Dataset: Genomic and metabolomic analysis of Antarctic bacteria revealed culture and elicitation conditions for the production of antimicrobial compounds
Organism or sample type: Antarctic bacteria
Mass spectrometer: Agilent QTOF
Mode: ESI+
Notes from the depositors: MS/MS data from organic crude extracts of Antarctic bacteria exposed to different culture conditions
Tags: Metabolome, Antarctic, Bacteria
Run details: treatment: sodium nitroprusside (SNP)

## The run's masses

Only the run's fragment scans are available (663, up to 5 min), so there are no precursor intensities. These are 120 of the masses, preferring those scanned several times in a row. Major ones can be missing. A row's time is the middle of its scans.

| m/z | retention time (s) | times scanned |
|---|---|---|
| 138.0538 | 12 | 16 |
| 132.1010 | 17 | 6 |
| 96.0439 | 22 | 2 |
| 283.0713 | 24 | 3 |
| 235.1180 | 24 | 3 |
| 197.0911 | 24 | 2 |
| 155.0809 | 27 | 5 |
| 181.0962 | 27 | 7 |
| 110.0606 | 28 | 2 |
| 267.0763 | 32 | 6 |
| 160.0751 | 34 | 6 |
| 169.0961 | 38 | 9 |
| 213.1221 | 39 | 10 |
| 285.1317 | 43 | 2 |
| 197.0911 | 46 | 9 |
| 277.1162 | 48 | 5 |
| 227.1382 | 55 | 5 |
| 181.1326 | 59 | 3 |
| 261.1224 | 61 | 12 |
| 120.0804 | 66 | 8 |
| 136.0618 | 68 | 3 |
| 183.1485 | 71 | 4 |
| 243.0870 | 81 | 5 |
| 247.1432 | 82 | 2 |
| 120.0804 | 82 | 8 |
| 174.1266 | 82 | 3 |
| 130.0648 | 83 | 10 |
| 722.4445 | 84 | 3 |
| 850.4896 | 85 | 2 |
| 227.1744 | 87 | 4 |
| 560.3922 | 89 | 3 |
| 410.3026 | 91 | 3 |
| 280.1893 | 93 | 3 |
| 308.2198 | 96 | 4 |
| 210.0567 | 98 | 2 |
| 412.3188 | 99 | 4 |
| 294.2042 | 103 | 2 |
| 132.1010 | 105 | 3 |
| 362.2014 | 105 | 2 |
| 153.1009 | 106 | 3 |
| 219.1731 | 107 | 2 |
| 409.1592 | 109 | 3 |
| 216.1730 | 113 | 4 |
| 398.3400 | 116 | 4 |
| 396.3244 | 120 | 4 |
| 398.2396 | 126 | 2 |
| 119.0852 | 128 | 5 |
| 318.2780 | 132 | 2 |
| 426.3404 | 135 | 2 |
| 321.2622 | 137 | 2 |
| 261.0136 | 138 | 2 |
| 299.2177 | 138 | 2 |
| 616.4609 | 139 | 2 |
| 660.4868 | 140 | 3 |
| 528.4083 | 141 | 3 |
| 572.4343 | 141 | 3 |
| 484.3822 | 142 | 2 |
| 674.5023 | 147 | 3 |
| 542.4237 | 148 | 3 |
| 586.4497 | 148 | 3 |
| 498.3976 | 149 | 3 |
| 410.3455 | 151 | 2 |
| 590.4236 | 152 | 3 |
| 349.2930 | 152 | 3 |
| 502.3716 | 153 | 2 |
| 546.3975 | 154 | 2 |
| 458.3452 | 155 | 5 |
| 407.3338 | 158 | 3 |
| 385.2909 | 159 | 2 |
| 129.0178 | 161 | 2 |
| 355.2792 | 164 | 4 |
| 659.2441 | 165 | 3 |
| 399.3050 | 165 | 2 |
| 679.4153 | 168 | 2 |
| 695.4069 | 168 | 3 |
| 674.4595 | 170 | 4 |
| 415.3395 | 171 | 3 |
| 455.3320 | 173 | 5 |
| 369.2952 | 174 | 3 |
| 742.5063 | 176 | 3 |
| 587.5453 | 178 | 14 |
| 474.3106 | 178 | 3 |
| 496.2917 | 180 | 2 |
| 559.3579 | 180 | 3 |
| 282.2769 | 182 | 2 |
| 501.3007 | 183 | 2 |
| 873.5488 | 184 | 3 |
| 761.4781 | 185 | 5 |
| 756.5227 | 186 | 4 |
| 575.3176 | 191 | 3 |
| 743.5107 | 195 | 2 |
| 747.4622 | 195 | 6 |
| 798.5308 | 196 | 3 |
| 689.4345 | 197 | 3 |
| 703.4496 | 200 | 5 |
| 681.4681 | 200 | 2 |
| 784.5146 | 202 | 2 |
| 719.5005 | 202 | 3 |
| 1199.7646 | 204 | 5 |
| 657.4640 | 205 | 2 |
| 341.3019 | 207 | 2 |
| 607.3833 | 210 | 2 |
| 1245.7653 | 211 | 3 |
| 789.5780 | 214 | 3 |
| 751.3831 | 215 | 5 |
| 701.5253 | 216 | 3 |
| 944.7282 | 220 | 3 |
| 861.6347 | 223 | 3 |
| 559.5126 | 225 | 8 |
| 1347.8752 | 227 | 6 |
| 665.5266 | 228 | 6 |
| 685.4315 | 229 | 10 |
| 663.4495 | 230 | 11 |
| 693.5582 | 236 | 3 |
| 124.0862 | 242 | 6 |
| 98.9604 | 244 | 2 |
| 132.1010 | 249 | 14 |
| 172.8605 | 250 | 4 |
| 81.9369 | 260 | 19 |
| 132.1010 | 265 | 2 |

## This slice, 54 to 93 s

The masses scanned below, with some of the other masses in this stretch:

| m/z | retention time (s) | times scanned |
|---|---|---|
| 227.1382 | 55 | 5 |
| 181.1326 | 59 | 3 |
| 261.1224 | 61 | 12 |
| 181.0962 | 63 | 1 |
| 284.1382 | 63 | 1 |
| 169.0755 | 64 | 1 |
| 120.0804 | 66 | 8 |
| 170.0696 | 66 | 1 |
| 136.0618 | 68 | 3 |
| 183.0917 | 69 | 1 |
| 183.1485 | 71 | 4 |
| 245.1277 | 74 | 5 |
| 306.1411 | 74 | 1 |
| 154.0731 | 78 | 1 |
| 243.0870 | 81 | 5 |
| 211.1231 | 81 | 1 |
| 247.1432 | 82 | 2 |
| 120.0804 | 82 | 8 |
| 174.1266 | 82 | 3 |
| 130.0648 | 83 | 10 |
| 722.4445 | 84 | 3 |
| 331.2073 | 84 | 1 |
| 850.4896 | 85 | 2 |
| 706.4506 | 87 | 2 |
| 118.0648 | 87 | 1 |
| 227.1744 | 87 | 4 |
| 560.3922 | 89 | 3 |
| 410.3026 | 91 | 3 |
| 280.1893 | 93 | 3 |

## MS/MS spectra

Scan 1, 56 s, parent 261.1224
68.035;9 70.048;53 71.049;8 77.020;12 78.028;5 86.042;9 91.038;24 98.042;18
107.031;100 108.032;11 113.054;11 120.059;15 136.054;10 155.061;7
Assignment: Composition C14H17N2O3+; not identified further. A better scan would help confirm this. Some main peaks are unassigned, so the spectrum may be mixed.

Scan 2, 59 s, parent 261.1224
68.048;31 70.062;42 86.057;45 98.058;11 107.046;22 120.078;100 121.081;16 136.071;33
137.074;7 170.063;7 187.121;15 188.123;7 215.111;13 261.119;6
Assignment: Composition C14H17N2O3+; not identified further. A better scan would help confirm this.

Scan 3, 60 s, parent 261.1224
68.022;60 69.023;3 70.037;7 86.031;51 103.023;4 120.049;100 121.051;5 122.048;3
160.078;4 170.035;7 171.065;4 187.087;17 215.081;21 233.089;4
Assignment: Composition C14H17N2O3+; not identified further. A better scan would help confirm this. Some main peaks are unassigned, so the spectrum may be mixed.

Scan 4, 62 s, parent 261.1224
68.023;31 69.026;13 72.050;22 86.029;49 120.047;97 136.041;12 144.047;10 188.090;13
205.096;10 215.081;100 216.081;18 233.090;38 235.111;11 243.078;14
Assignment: Composition C14H17N2O3+; not identified further.

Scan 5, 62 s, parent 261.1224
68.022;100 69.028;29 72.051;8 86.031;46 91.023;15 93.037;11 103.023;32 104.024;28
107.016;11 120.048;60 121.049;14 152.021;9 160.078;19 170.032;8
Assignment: Composition C14H17N2O3+; not identified further. A better scan would help confirm this. Some main peaks are unassigned, so the spectrum may be mixed.

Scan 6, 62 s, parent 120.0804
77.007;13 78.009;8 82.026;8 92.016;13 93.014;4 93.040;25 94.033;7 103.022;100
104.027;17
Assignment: Best ion formula, uncertain: C8H10N+.

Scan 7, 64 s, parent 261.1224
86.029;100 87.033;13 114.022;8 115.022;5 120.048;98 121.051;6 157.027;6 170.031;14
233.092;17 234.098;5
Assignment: Composition C14H17N2O3+; not identified further. A better scan would help confirm this.

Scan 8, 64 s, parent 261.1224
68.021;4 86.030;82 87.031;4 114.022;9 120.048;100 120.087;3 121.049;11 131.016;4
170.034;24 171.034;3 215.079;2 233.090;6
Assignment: Composition C14H17N2O3+; not identified further. A better scan would help confirm this. Some main peaks are unassigned, so the spectrum may be mixed.

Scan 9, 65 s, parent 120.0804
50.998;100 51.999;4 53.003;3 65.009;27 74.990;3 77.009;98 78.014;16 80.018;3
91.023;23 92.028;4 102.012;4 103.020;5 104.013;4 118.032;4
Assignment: Best ion formula, uncertain: C8H10N+. A better scan would help confirm this. Some main peaks are unassigned, so the spectrum may be mixed.

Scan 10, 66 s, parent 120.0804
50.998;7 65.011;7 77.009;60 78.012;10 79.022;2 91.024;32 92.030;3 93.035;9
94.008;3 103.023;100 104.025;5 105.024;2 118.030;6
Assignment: Best ion formula, uncertain: C8H10N+. Some main peaks are unassigned, so the spectrum may be mixed.

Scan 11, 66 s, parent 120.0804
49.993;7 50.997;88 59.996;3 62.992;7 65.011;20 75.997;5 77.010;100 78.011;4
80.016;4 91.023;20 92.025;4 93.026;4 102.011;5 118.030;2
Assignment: Best ion formula, uncertain: C8H10N+. A better scan would help confirm this. Some main peaks are unassigned, so the spectrum may be mixed.

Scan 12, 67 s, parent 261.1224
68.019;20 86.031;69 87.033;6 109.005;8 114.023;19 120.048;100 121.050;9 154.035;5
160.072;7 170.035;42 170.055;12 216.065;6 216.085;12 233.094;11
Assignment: Best ion formula, uncertain: C14H17N2O3+. A better scan would help confirm this. Some main peaks are unassigned, so the spectrum may be mixed.

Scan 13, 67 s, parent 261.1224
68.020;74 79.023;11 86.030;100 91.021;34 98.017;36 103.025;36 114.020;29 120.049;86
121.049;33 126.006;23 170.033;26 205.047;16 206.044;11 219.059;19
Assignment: Composition C14H17N2O3+; not identified further. A better scan would help confirm this. Some main peaks are unassigned, so the spectrum may be mixed.

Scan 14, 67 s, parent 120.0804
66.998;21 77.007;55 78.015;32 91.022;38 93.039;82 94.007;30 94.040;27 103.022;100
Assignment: Best ion formula, uncertain: C8H10N+.

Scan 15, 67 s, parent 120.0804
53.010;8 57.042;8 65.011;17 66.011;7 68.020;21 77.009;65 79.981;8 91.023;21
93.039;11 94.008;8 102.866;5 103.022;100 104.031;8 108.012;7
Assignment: Best ion formula, uncertain: C8H10N+. Some main peaks are unassigned, so the spectrum may be mixed.

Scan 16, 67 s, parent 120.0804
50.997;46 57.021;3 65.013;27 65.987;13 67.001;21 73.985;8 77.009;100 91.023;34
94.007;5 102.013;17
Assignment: Best ion formula, uncertain: C8H10N+. A better scan would help confirm this. Some main peaks are unassigned, so the spectrum may be mixed.

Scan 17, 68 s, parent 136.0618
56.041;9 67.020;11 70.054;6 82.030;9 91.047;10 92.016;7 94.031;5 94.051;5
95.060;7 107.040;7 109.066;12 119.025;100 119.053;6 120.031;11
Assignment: Composition C5H6N5+; not identified further. A better scan would help confirm this. Some main peaks are unassigned, so the spectrum may be mixed.

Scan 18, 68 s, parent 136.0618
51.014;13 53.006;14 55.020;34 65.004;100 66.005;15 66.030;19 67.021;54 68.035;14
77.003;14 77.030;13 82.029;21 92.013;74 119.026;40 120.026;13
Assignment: Composition C5H6N5+; not identified further. Some main peaks are unassigned, so the spectrum may be mixed.

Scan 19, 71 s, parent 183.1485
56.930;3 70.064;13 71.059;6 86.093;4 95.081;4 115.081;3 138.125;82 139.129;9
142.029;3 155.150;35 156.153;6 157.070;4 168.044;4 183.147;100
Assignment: Best ion formula, uncertain: C10H19N2O+. A better scan would help confirm this.

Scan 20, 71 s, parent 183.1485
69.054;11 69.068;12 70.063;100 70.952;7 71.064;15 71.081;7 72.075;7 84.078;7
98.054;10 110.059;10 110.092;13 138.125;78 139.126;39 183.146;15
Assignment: Composition C10H19N2O+; not identified further. A better scan would help confirm this. Some main peaks are unassigned, so the spectrum may be mixed.

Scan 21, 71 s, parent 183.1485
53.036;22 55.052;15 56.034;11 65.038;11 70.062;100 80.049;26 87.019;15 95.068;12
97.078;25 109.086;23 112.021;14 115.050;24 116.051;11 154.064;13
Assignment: Composition C10H19N2O+; not identified further. A better scan would help confirm this. Some main peaks are unassigned, so the spectrum may be mixed.

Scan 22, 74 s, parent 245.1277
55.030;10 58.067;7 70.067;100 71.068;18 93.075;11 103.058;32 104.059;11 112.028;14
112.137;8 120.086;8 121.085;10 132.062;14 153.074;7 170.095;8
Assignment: Ion C14H17N2O2+, likely [M+H]+ of C14H16N2O2; structure open. Some main peaks are unassigned, so the spectrum may be mixed.

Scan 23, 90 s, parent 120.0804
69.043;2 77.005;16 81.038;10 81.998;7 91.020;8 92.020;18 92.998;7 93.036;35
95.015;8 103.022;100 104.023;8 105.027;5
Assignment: Best ion formula, uncertain: C8H10N+.

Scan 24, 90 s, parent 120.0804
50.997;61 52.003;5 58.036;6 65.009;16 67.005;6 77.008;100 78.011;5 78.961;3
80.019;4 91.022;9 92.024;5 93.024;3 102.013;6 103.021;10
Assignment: Best ion formula, uncertain: C8H10N+. A better scan would help confirm this. Some main peaks are unassigned, so the spectrum may be mixed.

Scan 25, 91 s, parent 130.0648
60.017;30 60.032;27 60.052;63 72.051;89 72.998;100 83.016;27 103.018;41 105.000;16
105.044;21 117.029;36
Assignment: Composition C9H8N+; not identified further. A better scan would help confirm this.

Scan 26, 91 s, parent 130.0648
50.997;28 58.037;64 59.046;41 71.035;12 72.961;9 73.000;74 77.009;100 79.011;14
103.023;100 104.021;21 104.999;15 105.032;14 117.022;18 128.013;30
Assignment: Composition C9H8N+; not identified further. A better scan would help confirm this. Some main peaks are unassigned, so the spectrum may be mixed.

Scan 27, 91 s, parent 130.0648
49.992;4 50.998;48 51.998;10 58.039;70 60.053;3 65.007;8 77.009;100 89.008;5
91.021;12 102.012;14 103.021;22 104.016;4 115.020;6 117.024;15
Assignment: Composition C9H8N+; not identified further. A better scan would help confirm this. Some main peaks are unassigned, so the spectrum may be mixed.

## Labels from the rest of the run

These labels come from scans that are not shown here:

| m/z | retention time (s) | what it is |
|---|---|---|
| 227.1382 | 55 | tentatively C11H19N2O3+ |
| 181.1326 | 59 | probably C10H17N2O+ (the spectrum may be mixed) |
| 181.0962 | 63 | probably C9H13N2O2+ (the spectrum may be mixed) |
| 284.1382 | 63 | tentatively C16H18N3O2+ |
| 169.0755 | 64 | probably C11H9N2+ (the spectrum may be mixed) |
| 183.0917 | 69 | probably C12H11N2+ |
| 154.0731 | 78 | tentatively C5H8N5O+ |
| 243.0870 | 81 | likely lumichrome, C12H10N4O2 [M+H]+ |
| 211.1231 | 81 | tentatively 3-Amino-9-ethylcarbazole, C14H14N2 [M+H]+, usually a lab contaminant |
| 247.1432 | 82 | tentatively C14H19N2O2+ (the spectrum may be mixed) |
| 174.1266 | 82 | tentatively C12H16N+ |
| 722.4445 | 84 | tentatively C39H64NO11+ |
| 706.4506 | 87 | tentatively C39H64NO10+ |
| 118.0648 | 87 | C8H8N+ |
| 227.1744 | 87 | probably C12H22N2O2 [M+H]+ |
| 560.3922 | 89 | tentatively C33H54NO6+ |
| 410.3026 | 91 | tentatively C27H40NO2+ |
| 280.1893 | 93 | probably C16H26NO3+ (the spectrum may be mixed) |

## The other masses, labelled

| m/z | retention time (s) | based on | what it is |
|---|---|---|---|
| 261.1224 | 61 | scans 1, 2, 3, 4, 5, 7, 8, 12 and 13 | probably C14H17N2O3+ (the spectrum may be mixed) |
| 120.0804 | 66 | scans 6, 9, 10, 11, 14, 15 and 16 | tentatively C8H10N+ |
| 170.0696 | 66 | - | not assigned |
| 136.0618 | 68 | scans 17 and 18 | probably C5H6N5+ (the spectrum may be mixed) |
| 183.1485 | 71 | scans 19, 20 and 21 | tentatively C10H19N2O+ |
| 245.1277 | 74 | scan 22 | probably C14H16N2O2 [M+H]+ (the spectrum may be mixed) |
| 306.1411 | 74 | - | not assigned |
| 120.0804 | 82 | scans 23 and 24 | tentatively C8H10N+ |
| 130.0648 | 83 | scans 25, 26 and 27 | probably C9H8N+ |
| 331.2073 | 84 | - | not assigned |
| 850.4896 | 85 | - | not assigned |